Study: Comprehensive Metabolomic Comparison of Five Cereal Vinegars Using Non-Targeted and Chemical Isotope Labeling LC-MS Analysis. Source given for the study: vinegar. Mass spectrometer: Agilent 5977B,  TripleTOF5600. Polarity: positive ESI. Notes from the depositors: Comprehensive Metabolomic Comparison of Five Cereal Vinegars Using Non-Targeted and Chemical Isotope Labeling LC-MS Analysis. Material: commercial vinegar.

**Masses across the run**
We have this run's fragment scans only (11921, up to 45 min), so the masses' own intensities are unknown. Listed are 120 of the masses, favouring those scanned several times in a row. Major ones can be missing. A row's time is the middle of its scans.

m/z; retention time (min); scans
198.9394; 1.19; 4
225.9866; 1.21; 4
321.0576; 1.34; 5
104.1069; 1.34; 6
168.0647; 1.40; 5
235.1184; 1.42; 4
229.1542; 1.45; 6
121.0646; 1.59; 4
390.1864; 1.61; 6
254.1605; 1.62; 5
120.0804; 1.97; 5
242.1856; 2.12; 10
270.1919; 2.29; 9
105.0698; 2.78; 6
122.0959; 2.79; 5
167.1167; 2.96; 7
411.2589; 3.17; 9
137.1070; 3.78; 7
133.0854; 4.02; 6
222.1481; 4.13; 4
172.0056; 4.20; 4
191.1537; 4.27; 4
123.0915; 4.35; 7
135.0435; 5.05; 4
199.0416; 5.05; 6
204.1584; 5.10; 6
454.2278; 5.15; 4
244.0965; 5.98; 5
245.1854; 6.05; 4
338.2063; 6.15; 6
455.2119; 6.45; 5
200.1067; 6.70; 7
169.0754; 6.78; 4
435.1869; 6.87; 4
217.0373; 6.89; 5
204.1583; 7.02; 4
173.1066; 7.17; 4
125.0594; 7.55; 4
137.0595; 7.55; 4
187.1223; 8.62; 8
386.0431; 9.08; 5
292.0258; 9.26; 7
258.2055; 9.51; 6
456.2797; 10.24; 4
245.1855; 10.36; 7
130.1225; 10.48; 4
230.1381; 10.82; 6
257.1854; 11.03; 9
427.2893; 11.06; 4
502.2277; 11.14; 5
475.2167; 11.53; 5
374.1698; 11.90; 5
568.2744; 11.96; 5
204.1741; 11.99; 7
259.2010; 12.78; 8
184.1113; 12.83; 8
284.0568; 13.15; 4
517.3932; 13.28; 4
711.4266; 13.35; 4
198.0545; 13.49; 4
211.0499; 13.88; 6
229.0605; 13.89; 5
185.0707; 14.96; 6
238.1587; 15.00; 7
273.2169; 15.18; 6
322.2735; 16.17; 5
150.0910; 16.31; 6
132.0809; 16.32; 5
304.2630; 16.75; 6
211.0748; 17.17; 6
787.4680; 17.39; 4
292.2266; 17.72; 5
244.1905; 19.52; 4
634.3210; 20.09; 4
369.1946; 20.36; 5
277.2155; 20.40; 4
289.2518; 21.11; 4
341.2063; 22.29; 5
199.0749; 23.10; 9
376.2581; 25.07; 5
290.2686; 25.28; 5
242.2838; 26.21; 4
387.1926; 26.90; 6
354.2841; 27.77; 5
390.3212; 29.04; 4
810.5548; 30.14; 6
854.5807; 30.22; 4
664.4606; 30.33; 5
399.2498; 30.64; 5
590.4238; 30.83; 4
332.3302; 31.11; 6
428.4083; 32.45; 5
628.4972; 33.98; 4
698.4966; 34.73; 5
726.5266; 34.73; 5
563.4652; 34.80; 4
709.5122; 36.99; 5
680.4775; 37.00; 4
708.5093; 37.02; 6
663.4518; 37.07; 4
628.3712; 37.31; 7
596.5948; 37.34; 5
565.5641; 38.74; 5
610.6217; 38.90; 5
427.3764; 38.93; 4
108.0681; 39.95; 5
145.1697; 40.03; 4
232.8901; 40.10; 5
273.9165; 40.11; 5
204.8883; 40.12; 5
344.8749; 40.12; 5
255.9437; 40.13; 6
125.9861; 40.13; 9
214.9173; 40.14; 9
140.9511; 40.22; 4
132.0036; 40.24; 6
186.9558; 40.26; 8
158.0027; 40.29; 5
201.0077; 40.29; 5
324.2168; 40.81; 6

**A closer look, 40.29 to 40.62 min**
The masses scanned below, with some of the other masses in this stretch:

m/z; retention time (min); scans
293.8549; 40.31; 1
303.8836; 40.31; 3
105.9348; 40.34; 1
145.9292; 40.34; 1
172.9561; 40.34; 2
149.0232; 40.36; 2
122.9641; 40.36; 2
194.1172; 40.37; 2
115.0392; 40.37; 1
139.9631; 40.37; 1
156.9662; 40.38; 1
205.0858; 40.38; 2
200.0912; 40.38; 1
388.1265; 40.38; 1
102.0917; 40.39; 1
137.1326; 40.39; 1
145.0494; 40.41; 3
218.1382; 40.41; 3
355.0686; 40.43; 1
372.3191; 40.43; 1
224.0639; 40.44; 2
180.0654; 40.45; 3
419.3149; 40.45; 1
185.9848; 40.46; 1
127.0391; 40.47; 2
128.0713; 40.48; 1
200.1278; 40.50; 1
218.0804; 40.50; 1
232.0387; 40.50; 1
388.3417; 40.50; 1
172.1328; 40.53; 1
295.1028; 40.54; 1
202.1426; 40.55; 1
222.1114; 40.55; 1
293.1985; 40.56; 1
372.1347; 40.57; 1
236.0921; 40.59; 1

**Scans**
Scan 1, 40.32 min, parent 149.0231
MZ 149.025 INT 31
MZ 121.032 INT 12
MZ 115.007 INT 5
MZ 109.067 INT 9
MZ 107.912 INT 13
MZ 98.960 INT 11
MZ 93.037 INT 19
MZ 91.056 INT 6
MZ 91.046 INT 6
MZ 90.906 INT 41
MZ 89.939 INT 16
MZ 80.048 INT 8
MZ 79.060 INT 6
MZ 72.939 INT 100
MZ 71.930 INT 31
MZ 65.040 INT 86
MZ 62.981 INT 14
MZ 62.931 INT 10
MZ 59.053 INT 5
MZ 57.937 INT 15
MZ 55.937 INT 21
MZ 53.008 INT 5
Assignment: Ion formula C8H5O3+; adduct and structure open. Much of the strong signal is not assigned to this ion.

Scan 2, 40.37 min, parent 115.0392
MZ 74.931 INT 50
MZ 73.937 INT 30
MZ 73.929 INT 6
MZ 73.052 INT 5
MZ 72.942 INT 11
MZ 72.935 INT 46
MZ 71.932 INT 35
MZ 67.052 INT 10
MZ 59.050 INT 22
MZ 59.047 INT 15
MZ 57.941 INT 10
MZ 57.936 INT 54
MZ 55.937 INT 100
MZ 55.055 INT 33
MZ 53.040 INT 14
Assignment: Likely formula C5H6O3 ([M+H]+, ion C5H7O3+). Much of the strong signal is not assigned to this ion.

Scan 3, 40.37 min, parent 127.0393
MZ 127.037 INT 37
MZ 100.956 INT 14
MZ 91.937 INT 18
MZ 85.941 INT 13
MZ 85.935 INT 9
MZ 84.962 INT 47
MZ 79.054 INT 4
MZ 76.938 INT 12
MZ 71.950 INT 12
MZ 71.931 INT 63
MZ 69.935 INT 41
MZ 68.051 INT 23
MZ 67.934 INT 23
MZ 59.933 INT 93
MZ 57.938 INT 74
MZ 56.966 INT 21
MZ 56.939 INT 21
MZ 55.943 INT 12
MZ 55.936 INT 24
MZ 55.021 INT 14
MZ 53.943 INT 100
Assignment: Likely inorganic or metal-containing ion. Confidence 0.80.

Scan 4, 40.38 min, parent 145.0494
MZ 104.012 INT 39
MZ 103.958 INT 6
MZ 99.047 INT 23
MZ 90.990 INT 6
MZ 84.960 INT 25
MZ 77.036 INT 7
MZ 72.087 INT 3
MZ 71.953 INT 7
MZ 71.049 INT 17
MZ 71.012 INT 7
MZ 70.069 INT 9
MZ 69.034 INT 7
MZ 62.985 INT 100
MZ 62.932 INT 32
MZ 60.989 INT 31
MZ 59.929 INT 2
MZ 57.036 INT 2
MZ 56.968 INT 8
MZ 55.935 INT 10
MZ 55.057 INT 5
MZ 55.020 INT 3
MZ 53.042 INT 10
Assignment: Precursor loses C2H2O3 to 71.049. Ion formula C6H9O4+; adduct and structure open. Much of the strong signal is not assigned to this ion.

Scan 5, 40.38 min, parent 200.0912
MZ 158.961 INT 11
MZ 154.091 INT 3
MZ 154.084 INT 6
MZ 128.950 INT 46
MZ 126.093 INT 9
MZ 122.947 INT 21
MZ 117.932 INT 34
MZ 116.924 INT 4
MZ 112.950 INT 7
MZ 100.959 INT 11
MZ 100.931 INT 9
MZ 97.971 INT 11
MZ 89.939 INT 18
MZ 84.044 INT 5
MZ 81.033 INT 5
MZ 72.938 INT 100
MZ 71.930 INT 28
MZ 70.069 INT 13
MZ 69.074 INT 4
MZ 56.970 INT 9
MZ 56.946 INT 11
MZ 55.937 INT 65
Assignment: Best ion formula, uncertain: C9H14NO4+. The call may need more than this one scan. Much of the strong signal is not assigned to this ion.

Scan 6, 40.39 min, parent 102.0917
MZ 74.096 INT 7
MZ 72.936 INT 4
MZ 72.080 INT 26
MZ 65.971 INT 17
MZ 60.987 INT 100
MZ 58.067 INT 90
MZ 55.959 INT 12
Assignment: Precursor loses CH2O to 72.080. Best ion formula, uncertain: C5H12NO+. The call may need more than this one scan.

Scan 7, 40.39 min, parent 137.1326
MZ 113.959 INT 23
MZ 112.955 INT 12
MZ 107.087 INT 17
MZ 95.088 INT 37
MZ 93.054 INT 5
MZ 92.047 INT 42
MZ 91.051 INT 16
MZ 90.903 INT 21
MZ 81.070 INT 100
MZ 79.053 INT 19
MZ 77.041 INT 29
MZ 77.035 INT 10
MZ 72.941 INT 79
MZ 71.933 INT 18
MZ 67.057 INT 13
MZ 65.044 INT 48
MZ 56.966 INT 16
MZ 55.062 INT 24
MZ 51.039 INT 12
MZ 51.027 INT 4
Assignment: Precursor loses C4H8 to 81.070. Ion formula C10H17+; adduct and structure open. Much of the strong signal is not assigned to this ion.

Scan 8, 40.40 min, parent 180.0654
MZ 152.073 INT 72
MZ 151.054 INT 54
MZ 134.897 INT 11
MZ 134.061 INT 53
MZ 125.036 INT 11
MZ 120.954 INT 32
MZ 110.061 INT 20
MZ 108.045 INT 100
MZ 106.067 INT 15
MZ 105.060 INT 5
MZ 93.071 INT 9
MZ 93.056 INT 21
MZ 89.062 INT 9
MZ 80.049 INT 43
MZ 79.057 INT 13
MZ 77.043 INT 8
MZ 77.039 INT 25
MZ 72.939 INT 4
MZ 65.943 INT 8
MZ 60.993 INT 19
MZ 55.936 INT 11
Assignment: Precursor loses CH2O2 to 134.061. Peaks explained: 134.061 C8H8NO+, 110.061 C6H8NO+, 108.045 C6H6NO+, 80.049 C5H6N+, 77.039 C6H5+, 60.993 CHO3+. Likely formula C9H9NO3 ([M+H]+, ion C9H10NO3+). Confidence 0.79.
Ranked candidates for C9H9NO3 [M+H]+:
3-hydroxy-2,7-dimethylfuro[3,4-b]pyridin-5(7H)-one, Cc1nc2c(cc1O)C(=O)OC2C: 0.17
CC1C(=O)OCc2ccc(C=O)n21: 0.07
other: 0.76

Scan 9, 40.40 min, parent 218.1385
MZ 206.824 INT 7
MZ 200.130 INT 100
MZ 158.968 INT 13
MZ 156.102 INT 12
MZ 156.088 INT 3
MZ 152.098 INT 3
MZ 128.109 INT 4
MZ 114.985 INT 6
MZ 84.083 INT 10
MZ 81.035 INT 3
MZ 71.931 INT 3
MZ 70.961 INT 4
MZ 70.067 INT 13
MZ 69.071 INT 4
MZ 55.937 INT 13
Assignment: Precursor loses H2O to 200.130. Assigned ions: 200.130 C10H18NO3+, 156.102 C8H14NO2+. Best ion formula, uncertain: C10H20NO4+. Confidence 0.61.

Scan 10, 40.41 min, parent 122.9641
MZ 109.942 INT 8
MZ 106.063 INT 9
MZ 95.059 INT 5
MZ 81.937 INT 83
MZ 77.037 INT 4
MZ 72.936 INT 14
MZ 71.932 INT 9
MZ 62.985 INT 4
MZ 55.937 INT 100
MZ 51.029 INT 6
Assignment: Likely inorganic or metal-containing ion. Confidence 0.80.

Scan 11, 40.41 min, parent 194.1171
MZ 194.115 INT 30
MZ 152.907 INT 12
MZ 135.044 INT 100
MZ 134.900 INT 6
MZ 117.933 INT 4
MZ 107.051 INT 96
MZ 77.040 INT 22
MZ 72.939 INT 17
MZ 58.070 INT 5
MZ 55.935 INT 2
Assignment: Precursor loses C3H9N to 135.044. Best ion formula, uncertain: C11H16NO2+. The call may need more than this one scan.

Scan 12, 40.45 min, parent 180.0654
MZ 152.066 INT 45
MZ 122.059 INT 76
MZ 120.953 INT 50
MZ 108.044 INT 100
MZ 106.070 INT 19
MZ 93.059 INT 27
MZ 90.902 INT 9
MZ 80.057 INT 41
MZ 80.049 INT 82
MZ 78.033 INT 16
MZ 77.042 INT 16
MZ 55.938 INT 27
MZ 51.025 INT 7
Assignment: Fragments: 108.044 C6H6NO+, 80.049 C5H6N+. Likely formula C9H9NO3 ([M+H]+, ion C9H10NO3+). Confidence 0.86.
Ranked candidates for C9H9NO3 [M+H]+:
CC1C(=O)OCc2ccc(C=O)n21: 0.06
5,6-dimethyl-3H-furo[3,4-c]pyridine-1,4-dione, Cc1cc2c(c(=O)n1C)COC2=O: 0.05
N-(1,3-benzodioxol-5-yl)acetamide, CC(=O)Nc1ccc2c(c1)OCO2: 0.05
other: 0.84

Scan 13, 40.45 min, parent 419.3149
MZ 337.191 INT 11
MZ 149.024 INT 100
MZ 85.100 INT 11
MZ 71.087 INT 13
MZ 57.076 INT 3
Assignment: Fragments: 149.024 C8H5O3+, 71.087 C5H11+. Likely formula C26H42O4 ([M+H]+, ion C26H43O4+). Confidence 0.73. Class: Benzene and substituted derivatives.
Ranked candidates for C26H42O4 [M+H]+:
Diisononyl phthalate, CC(C)CCCCCCOC(=O)c1ccccc1C(=O)OCCCCCCC(C)C: 0.26
Maxacalcitol, C=C1C(=CC=C2CCCC3(C)C2CCC3C(C)OCCC(C)(C)O)CC(O)CC1O: 0.05
other: 0.69

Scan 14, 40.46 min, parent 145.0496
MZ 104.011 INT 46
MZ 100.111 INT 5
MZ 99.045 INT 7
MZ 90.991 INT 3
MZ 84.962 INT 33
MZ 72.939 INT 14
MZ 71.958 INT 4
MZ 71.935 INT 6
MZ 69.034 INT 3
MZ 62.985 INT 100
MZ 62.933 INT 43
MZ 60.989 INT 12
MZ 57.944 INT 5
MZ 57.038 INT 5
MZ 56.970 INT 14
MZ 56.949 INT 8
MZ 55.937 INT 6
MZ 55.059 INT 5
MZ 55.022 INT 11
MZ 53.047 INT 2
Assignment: Ion formula C6H9O4+; adduct and structure open. Much of the strong signal is not assigned to this ion.

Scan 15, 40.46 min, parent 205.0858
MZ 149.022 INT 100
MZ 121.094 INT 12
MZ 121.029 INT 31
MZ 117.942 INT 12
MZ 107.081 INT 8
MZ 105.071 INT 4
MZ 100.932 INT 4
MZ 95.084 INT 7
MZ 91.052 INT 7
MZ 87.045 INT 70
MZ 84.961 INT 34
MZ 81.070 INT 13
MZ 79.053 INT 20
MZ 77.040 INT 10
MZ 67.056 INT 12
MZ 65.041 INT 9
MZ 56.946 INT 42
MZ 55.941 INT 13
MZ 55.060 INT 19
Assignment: Peaks explained: 121.029 C7H5O2+, 87.045 C4H7O2+, 81.070 C6H9+. Ion formula C12H13O3+; adduct and structure open.

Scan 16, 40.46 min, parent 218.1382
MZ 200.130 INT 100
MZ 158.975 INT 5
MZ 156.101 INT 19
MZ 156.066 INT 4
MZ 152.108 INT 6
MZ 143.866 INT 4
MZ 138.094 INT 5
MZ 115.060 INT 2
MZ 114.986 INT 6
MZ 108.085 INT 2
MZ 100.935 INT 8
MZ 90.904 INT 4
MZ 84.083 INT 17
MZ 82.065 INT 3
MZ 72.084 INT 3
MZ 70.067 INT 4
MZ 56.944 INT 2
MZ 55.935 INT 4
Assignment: Ion formula C10H20NO4+; adduct and structure open. This scan alone may not settle the call.

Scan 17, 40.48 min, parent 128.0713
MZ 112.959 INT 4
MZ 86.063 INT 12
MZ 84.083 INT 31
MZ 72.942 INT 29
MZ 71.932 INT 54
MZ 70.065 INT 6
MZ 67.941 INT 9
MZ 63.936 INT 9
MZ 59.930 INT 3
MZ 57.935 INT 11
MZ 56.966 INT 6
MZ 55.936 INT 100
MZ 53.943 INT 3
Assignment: Precursor loses CO2 to 84.083. Fragments with one fitting formula: 70.065 C4H8N+.

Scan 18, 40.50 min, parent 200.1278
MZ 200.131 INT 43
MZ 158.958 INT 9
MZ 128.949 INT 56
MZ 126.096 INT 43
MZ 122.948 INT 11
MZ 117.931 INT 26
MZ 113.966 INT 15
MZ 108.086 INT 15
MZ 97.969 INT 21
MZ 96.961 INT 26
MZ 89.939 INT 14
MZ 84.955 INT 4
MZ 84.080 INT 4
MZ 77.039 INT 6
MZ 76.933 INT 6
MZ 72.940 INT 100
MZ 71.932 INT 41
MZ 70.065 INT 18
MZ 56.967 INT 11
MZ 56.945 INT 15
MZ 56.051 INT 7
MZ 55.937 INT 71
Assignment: Best ion formula, uncertain: C10H18NO3+. Another ion of the same compound would help confirm this. Much of the strong signal is not assigned to this ion.

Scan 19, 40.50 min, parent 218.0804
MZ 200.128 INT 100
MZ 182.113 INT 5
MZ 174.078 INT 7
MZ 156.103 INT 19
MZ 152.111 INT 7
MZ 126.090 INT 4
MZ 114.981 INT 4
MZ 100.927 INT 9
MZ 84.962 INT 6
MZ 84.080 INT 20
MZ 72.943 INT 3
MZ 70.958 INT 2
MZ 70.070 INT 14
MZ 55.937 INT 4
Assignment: No annotation.

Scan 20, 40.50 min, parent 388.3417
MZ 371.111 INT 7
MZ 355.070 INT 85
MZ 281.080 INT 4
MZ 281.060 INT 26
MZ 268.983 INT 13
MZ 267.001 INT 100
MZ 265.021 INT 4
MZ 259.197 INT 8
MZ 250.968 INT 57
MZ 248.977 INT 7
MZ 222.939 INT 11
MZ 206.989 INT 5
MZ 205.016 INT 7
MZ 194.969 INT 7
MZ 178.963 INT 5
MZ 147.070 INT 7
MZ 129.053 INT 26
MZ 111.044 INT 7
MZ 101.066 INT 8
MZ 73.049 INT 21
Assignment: Likely siloxane background ion. Confidence 0.95.

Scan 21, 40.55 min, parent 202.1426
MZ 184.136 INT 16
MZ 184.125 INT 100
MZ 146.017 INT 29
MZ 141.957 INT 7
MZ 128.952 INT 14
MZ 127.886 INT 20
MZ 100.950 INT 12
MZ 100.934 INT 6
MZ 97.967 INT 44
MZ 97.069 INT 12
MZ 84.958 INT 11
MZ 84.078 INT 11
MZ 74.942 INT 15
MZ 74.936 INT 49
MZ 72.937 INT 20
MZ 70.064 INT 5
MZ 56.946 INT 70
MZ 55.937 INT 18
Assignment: Best ion formula, uncertain: C10H20NO3+. The call may need more than this one scan. Much of the strong signal is not assigned to this ion.

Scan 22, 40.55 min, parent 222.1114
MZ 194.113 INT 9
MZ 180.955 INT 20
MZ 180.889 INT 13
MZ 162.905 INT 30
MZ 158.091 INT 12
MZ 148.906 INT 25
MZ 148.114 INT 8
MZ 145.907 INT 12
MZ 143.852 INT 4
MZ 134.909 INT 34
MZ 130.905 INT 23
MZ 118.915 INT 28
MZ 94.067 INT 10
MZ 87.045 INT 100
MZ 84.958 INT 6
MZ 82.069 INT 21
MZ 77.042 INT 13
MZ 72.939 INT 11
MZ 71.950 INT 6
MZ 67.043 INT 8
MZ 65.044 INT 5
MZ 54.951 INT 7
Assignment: Best ion formula, uncertain: C12H16NO3+. Much of the strong signal is not assigned to this ion.

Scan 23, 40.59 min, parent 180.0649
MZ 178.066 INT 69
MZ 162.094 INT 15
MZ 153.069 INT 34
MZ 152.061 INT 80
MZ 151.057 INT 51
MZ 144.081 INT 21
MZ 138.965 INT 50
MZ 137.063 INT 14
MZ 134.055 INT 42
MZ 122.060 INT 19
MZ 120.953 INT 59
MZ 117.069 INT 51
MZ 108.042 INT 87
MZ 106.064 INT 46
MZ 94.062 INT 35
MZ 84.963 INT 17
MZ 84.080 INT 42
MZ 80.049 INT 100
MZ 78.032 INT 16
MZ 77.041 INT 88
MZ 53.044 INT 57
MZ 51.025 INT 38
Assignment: Precursor loses C2H2O3 to 106.064. Likely formula C9H9NO3 ([M+H]+, ion C9H10NO3+). Much of the strong signal is not assigned to this ion.

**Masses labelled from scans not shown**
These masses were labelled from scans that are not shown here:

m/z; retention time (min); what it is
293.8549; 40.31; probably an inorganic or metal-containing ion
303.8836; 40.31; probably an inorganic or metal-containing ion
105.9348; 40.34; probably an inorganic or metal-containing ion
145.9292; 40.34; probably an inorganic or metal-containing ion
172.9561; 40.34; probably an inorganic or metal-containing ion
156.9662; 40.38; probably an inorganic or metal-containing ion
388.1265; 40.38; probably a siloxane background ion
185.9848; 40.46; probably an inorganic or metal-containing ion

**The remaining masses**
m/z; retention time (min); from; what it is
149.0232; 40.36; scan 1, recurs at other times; probably C8H5O3+ (the spectrum may be mixed) (perhaps background, or a peak's tail)
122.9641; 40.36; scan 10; probably an inorganic or metal-containing ion
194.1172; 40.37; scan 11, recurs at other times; tentatively C11H16NO2+ (perhaps background, or a peak's tail)
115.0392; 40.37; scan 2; probably C5H6O3 [M+H]+ (the spectrum may be mixed)
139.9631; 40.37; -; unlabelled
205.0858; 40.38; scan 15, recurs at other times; probably C12H13O3+ (perhaps background, or a peak's tail)
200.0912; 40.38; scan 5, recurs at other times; tentatively C9H14NO4+ (the spectrum may be mixed) (perhaps background, or a peak's tail)
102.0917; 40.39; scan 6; tentatively C5H12NO+
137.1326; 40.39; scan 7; probably C10H17+ (the spectrum may be mixed)
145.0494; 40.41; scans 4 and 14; probably C6H9O4+ (the spectrum may be mixed)
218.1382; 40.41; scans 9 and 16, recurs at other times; tentatively C10H20NO4+ (perhaps background, or a peak's tail)
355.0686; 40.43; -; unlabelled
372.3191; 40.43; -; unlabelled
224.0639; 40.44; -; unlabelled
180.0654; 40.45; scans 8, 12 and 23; probably C9H9NO3 [M+H]+
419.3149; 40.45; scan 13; probably C26H42O4 [M+H]+
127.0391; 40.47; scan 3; probably an inorganic or metal-containing ion
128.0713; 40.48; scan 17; unlabelled
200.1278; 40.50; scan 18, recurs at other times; tentatively C10H18NO3+ (the spectrum may be mixed) (perhaps background, or a peak's tail)
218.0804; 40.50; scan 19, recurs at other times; unlabelled (perhaps background, or a peak's tail)
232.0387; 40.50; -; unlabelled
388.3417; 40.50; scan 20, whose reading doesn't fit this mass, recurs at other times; unlabelled (perhaps background, or a peak's tail)
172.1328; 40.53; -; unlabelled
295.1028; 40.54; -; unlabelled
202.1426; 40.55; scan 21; tentatively C10H20NO3+ (the spectrum may be mixed)
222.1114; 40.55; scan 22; tentatively C12H16NO3+ (the spectrum may be mixed)
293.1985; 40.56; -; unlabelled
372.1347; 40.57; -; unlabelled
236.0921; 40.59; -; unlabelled